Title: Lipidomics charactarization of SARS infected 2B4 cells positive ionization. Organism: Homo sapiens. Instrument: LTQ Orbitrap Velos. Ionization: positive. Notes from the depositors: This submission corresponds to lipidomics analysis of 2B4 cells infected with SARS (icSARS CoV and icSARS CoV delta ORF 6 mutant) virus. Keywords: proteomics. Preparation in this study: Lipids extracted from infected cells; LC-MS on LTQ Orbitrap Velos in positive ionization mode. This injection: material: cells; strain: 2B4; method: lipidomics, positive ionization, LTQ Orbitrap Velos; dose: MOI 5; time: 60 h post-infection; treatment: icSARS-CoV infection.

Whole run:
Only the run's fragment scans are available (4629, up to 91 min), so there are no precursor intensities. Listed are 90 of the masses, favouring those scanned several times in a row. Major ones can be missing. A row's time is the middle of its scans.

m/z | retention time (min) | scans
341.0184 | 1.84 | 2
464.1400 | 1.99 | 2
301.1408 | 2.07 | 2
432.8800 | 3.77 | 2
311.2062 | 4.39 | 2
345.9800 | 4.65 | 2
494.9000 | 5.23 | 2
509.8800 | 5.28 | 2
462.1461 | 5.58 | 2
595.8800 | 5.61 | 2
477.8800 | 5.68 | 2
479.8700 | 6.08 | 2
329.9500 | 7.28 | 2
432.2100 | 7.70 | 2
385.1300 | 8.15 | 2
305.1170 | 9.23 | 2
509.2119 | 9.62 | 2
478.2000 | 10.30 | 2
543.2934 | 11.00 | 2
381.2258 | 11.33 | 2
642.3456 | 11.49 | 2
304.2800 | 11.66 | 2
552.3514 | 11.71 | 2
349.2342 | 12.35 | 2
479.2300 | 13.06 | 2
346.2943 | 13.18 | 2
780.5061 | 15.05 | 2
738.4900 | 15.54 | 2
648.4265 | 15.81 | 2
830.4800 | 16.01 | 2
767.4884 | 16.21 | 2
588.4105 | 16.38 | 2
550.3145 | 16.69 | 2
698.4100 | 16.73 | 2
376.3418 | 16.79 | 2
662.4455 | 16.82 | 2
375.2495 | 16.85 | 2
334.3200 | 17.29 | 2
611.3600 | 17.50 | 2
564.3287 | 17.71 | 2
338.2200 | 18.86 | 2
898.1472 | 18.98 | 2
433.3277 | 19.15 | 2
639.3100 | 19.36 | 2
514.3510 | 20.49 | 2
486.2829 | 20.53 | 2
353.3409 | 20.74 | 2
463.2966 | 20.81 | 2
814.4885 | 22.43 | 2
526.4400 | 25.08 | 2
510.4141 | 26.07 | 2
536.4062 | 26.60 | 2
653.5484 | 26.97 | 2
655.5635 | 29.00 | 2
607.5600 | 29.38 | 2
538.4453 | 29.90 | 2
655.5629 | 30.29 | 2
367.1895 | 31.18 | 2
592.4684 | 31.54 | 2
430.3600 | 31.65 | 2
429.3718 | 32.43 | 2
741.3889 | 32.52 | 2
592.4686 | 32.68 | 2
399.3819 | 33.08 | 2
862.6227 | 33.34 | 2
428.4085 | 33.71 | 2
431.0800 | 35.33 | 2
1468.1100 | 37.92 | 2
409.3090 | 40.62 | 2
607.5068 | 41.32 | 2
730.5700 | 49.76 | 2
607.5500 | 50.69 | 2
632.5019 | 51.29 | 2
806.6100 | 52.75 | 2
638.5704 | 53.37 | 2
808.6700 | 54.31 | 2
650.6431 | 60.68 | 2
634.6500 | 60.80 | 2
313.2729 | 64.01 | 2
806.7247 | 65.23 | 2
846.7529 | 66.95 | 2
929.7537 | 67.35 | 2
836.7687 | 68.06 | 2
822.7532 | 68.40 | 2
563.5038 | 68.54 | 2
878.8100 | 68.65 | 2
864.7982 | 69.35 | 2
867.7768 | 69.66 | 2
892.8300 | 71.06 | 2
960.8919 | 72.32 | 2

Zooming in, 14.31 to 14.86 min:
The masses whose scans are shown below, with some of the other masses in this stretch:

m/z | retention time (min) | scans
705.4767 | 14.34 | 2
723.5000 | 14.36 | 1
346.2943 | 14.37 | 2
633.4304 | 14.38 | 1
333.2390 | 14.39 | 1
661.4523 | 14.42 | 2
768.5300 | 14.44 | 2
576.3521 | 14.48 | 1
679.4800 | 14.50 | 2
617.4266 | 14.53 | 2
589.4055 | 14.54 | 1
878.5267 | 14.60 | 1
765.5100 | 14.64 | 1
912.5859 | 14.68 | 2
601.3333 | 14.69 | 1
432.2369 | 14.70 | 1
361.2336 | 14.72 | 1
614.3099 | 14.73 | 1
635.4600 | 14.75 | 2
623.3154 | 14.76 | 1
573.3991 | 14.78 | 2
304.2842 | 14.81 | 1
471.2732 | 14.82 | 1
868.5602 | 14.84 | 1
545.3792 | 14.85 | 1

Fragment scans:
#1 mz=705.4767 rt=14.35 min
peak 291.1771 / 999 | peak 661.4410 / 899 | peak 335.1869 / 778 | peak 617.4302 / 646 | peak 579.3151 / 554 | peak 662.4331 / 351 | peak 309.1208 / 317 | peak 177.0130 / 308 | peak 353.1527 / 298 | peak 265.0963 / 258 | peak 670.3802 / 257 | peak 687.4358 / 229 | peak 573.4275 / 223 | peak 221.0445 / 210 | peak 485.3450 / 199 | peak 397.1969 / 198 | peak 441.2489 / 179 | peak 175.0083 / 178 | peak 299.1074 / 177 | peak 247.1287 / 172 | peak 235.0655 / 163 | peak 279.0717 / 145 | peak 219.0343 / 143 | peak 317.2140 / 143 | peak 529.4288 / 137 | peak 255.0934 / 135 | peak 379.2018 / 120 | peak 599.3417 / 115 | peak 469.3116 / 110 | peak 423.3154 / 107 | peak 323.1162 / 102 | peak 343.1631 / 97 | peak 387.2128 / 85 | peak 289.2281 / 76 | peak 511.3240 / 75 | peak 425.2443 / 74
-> Ion formula probably C37H69O12+. A better scan would help confirm this.

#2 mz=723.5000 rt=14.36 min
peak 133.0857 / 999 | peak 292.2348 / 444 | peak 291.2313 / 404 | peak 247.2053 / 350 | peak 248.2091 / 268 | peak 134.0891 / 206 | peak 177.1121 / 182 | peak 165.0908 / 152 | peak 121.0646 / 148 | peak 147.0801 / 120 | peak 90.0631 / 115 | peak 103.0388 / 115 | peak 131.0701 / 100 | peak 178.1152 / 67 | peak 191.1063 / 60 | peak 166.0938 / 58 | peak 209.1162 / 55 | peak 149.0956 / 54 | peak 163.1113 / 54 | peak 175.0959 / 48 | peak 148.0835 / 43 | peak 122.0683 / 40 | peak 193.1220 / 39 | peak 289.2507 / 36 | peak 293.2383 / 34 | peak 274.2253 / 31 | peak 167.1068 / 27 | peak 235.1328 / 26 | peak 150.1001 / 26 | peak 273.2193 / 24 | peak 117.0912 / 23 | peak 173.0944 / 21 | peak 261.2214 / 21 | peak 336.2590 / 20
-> Small ions: 133.0857 C6H13O3+, 131.0701 C6H11O3+, 121.0646 C8H9O+, 103.0388 C4H7O3+. Possible markers: 133.0857 (polyethylene glycol unit). Formula: undetermined. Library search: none.

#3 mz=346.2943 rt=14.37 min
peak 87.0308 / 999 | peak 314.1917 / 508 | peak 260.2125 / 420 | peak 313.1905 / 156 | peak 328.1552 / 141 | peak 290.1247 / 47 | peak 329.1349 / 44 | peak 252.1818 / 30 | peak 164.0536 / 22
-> Ion formula probably C19H40NO4+. A better scan would help confirm this.
Peak assignments: 260.2125 = C18H28O+•

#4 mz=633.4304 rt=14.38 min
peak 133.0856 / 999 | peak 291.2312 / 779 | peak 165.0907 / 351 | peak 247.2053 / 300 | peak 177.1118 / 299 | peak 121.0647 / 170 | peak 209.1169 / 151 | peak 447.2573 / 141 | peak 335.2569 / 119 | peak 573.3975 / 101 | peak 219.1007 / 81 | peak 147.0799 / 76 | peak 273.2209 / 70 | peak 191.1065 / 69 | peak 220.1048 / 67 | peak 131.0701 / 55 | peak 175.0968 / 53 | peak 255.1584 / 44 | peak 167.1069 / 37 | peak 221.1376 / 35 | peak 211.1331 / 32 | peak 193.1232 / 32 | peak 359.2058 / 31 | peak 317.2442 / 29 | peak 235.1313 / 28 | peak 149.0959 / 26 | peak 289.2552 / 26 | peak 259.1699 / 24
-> Ion formula probably C32H61N2O10+.
Structure candidates for C32H57NO10 [M+NH4]+, most likely first: CCCCCCCCCc1ccc(OCCOCCOCCOCCOCCOCCOCCOCCOC(N)=O)cc1 (in silico), p=18% | none of these, p=82%
Peak assignments: 121.0647 = C8H9O+ | 131.0701 = C6H11O3+ | 133.0856 = C6H13O3+ | 147.0799 = C10H11O+ | 165.0907 = C10H13O2+ | 175.0968 = C8H15O4+ | 177.1118 = C8H17O4+ | 191.1065 = C12H15O2+ | 209.1169 = C12H17O3+ | 219.1007 = C13H15O3+ | 247.2053 = C17H27O+ | 255.1584 = C14H23O4+ | 273.2209 = C19H29O+ | 291.2312 = C19H31O2+ | 335.2569 = C21H35O3+ | 447.2573 = C22H39O9+ | 573.3975 = C31H57O9+ loss of CH4N2O

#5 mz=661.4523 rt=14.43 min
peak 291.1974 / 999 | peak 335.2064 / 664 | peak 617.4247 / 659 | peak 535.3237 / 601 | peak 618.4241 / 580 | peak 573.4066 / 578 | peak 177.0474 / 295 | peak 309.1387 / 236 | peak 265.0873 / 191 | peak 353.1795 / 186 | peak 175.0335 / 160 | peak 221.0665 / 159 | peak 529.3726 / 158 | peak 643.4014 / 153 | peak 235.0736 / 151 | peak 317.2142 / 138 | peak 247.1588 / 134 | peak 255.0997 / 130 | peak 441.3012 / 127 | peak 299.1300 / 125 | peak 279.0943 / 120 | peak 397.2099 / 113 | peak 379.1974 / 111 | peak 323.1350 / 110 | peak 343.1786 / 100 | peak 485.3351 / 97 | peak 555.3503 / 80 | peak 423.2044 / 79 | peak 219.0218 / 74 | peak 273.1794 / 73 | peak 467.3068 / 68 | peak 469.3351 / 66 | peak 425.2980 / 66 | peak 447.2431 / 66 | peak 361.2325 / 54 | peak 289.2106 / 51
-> Ion formula probably C35H65O11+. A better scan would help confirm this.

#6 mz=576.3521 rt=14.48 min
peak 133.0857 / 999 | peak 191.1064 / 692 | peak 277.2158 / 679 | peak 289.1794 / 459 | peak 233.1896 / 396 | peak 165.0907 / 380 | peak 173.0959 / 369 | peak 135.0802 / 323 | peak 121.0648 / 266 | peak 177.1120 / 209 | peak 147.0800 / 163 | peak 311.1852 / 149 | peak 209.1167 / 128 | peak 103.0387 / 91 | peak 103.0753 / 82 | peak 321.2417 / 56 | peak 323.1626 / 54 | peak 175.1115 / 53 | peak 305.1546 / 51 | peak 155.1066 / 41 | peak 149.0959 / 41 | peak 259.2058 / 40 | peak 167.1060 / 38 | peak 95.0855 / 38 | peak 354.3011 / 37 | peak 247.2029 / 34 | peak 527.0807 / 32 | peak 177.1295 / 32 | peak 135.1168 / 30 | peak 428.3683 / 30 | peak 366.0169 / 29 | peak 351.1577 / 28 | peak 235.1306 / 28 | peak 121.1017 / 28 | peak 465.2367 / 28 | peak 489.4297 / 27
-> Candidate ion formulas, none certain: C32H50NO8+ 0.83. The first would be C32H46O8 as [M+NH4]+. Under C32H50NO8+: fragments: 321.2417 C20H33O3+, 311.1852 C17H27O5+, 305.1546 C21H21O2+, 289.1794 C18H25O3+, 277.2158 C18H29O2+, 233.1896 C16H25O+, 209.1167 C12H17O3+, 191.1064 C12H15O2+, 175.1115 C12H15O+, 173.0959 C12H13O+, 165.0907 C10H13O2+, 155.1066 C9H15O2+, 149.0959 C10H13O+, 147.0800 C10H11O+, 135.0802 C9H11O+, 121.0648 C8H9O+, 103.0753 C5H11O2+, 103.0387 C4H7O3+. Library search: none.

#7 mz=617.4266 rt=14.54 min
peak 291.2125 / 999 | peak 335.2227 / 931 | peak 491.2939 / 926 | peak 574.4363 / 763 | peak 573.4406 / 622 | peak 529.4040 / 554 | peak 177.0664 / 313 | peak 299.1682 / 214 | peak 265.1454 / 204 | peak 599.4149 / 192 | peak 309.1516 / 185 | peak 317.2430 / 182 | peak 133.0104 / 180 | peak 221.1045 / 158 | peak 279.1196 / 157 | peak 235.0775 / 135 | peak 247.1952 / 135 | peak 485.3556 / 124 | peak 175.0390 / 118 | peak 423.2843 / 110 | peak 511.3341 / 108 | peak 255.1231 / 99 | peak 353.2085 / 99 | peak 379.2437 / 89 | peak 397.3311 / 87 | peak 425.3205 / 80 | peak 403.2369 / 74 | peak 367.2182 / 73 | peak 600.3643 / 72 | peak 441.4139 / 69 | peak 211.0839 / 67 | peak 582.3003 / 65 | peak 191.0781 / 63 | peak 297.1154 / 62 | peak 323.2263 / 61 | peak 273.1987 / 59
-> The ion is C33H61O10+. A better scan would help confirm this.

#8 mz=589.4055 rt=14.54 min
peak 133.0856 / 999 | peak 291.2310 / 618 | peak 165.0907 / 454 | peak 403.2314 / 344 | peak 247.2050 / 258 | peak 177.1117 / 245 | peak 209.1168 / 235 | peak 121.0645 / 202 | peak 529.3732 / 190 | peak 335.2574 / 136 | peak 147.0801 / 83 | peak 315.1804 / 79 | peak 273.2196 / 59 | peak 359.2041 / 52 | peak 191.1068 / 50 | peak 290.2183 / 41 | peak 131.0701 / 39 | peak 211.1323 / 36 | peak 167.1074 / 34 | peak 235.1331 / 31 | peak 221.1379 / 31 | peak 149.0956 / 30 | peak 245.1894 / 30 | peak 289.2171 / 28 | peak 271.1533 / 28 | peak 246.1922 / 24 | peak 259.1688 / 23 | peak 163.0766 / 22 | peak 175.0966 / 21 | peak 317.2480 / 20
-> C30H57N2O9+; most likely C30H53NO9 as [M+NH4]+. No structure assigned.
Structure candidates for C30H53NO9 [M+NH4]+, most likely first: CCCCCCCCCc1ccc(OCCOCCOCCOCCOCCOCCOCCOC(N)=O)cc1 (in silico), p=11% | none of these, p=89%
Peak assignments: 121.0645 = C8H9O+ | 133.0856 = C6H13O3+ | 147.0801 = C10H11O+ | 165.0907 = C10H13O2+ | 177.1117 = C8H17O4+ | 191.1068 = C12H15O2+ | 209.1168 = C12H17O3+ | 247.2050 = C17H27O+ | 291.2310 = C19H31O2+ | 315.1804 = C16H27O6+ | 335.2574 = C21H35O3+ | 403.2314 = C20H35O8+ | 529.3732 = C29H53O8+ loss of CH4N2O

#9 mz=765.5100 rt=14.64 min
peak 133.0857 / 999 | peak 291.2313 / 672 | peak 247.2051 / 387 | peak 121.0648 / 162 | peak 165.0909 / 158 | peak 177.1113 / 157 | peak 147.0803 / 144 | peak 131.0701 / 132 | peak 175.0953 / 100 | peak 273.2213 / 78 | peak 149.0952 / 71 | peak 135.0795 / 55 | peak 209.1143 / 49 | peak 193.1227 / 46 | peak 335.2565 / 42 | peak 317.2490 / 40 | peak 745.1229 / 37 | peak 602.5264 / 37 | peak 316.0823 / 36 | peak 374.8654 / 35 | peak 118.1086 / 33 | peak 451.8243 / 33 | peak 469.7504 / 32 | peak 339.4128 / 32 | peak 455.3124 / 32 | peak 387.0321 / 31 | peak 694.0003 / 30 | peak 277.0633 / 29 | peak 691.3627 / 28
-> Ion formula probably C38H73N2O13+.
Peak assignments: 121.0648 = C8H9O+ | 131.0701 = C6H11O3+ | 133.0857 = C6H13O3+ | 135.0795 = C9H11O+ | 147.0803 = C10H11O+ | 149.0952 = C10H13O+ | 165.0909 = C10H13O2+ | 177.1113 = C8H17O4+ | 193.1227 = C12H17O2+ | 247.2051 = C17H27O+ | 273.2213 = C19H29O+ | 291.2313 = C19H31O2+ | 335.2565 = C21H35O3+

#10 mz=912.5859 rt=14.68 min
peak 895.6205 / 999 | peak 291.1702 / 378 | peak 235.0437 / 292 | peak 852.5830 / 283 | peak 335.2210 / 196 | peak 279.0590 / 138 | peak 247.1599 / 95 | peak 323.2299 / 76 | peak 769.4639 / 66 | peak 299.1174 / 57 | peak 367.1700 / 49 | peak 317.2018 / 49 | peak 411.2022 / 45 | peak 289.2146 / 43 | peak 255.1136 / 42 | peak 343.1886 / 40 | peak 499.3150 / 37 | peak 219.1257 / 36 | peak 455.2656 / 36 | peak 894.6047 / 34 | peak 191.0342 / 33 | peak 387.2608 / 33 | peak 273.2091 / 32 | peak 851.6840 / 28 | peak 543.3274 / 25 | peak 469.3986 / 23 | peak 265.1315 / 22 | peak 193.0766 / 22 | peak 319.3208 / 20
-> Ion formula probably C45H86NO17+. A better scan would help confirm this.

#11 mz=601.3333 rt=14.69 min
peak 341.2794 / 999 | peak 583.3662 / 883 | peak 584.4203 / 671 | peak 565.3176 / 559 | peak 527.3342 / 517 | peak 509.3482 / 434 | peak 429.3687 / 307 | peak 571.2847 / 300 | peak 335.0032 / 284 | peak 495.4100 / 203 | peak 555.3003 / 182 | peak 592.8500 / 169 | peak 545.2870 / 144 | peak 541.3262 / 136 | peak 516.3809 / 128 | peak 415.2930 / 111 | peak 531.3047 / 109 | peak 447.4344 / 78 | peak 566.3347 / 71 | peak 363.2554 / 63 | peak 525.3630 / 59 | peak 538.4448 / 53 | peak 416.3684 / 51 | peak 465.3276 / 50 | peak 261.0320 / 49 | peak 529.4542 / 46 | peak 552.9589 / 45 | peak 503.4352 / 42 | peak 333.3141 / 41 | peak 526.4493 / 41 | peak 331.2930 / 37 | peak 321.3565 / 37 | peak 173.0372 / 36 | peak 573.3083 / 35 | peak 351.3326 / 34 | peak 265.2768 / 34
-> Ion formula probably C32H50NaO9+.

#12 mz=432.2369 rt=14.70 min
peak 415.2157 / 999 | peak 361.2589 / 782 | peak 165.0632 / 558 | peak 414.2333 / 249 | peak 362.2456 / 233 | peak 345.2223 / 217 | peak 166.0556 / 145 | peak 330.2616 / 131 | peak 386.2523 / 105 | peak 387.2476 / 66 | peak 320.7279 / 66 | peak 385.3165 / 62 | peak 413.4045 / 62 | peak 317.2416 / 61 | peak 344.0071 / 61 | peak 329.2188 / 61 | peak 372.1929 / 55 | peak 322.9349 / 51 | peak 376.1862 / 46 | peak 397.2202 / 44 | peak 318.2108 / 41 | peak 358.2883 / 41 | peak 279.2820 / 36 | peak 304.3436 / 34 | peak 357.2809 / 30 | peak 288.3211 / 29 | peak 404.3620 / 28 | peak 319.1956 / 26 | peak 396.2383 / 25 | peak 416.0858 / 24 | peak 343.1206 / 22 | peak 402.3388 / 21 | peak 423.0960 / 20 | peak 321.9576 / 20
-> Ion formula probably C24H34NO6+. A better scan would help confirm this.

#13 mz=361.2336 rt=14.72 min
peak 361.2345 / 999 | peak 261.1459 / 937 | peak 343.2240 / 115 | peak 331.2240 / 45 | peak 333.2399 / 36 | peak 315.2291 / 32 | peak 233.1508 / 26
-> C20H34NaO4+; most likely C20H34O4 as [M+Na]+. No structure assigned. Another ion of the same compound would help confirm this.
Peak assignments: 261.1459 = C14H22NaO3+ | 331.2240 = C19H32NaO3+ loss of CH2O | 343.2240 = C20H32NaO3+ loss of H2O | 361.2345 = precursor

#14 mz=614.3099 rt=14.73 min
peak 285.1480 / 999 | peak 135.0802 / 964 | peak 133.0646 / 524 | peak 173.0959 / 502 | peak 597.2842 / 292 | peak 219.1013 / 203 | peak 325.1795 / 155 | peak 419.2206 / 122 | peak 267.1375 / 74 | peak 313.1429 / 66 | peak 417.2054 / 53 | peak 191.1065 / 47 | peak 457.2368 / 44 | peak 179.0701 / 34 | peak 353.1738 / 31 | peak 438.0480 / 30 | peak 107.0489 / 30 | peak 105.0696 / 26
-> [M+NH4]+ of C37H40O7; a weak lead is CC(C)(c1ccc(OCC(O)COc2ccc(Cc3ccc(OCC4CO4)cc3)cc2)cc1)c1ccc(OCC2CO2)cc1 or something close to it.
Peak assignments: 133.0646 = C9H9O+ | 135.0802 = C9H11O+ | 173.0959 = C12H13O+ | 191.1065 = C12H15O2+ | 219.1013 = C13H15O3+ | 267.1375 = C18H19O2+ | 285.1480 = C18H21O3+ | 313.1429 = C19H21O4+ | 325.1795 = C21H25O3+ | 417.2054 = C27H29O4+ | 419.2206 = C27H31O4+ | 457.2368 = C30H33O4+ | 597.2842 = C37H41O7+ loss of NH3

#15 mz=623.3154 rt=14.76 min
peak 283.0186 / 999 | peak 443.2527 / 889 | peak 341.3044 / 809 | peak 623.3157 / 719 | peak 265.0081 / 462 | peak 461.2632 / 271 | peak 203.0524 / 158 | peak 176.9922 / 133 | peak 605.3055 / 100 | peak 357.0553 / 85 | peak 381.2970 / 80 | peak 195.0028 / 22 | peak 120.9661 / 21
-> Probably LPI 18:0, C27H53O12P, as [M+Na]+.
Peak assignments: 176.9922 = C3H7NaO5P+ | 203.0524 = C6H12NaO6+ | 265.0081 = C6H11NaO8P+ | 283.0186 = C6H13NaO9P+ | 341.3044 = C21H41O3+ | 357.0553 = C9H19NaO11P+ | 381.2970 = C21H42NaO4+ | 443.2527 = C21H41NaO6P+ | 461.2632 = C21H43NaO7P+ | 605.3055 = C27H51NaO11P+ loss of H2O | 623.3157 = precursor

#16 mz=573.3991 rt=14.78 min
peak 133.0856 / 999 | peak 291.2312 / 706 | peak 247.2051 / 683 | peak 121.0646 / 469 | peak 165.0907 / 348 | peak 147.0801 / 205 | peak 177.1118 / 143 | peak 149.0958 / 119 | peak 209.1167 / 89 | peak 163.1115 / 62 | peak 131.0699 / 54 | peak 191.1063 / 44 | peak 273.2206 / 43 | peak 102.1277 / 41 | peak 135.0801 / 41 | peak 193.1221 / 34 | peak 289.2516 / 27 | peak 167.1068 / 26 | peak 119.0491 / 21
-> Tentatively CCCCCCCCCc1ccc(OCCOCCOCCOCCOCCOCCOCCOCCO)cc1 (C31H56O9, [M+H]+). Likely class: Phenol ethers.
Structure candidates for C31H56O9 [M+H]+, most likely first: CCCCCCCCCc1ccc(OCCOCCOCCOCCOCCOCCOCCOCCO)cc1, p=54% | CCCCCCC(C)(C)c1ccc(OCCOCCOCCOCCOCCOCCOCCOCCO)cc1, p=3% | CCC(C)CCC(CC)c1ccc(OCCOCCOCCOCCOCCOCCOCCOCCO)cc1, p=3% | none of these, p=40%
Peak assignments: 121.0646 = C8H9O+ | 131.0699 = C6H11O3+ | 135.0801 = C9H11O+ | 147.0801 = C10H11O+ | 149.0958 = C10H13O+ | 163.1115 = C11H15O+ | 165.0907 = C10H13O2+ | 191.1063 = C12H15O2+ | 209.1167 = C12H17O3+ | 247.2051 = C17H27O+ | 273.2206 = C19H29O+ | 291.2312 = C19H31O2+

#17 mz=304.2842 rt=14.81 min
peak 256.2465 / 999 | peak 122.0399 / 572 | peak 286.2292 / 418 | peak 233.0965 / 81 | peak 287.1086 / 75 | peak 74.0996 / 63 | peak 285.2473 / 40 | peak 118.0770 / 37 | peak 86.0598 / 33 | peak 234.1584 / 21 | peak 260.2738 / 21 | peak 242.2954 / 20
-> Ion formula probably C17H38NO3+. A better scan would help confirm this. Much of the strong signal is not assigned to this ion.

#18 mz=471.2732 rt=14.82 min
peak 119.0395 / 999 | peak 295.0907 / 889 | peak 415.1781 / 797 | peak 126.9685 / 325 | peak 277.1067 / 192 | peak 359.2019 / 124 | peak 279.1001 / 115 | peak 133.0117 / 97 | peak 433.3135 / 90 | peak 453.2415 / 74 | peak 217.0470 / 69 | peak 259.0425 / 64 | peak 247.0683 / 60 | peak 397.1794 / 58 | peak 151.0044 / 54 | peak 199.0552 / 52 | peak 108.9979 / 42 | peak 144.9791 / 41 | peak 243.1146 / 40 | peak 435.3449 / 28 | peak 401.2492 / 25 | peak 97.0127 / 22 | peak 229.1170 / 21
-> Ion formula probably C28H39O6+. A better scan would help confirm this. Much of the strong signal is not assigned to this ion.

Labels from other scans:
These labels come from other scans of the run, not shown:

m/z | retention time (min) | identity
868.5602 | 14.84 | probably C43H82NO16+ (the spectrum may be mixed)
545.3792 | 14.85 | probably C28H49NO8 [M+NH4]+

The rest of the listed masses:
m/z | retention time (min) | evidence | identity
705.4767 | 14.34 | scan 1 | tentatively C37H69O12+
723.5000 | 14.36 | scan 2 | unassigned
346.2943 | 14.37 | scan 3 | tentatively C19H40NO4+
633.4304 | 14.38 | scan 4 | tentatively C32H61N2O10+
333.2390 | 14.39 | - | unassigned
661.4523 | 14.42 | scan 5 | tentatively C35H65O11+
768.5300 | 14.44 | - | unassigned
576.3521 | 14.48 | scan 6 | unassigned
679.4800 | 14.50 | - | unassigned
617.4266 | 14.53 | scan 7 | probably C33H61O10+
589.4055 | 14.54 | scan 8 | probably C30H53NO9 [M+NH4]+
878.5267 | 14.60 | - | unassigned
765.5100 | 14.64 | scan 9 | tentatively C38H73N2O13+
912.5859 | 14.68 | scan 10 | tentatively C45H86NO17+
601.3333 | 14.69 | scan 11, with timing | tentatively C32H50NaO9+, though it may just be [M+H]+ of the molecule that gives 623.3154 (likely LPI 18:0)
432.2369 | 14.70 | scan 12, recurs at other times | tentatively C24H34NO6+ (perhaps background, or a peak's tail)
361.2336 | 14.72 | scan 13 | probably C20H34O4 [M+Na]+
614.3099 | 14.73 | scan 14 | tentatively CC(C)(c1ccc(OCC(O)COc2ccc(Cc3ccc(OCC4CO4)cc3)cc2)cc1)c1ccc(OCC2CO2)cc1 or an isomer, C37H40O7 [M+NH4]+
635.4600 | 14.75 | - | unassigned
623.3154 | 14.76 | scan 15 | likely LPI 18:0, C27H53O12P [M+Na]+
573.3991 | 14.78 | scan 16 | tentatively CCCCCCCCCc1ccc(OCCOCCOCCOCCOCCOCCOCCOCCO)cc1, C31H56O9 [M+H]+, usually a lab contaminant
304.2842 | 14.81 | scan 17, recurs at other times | tentatively C17H38NO3+ (the spectrum may be mixed) (perhaps background, or a peak's tail)
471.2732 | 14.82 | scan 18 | tentatively C28H39O6+ (the spectrum may be mixed)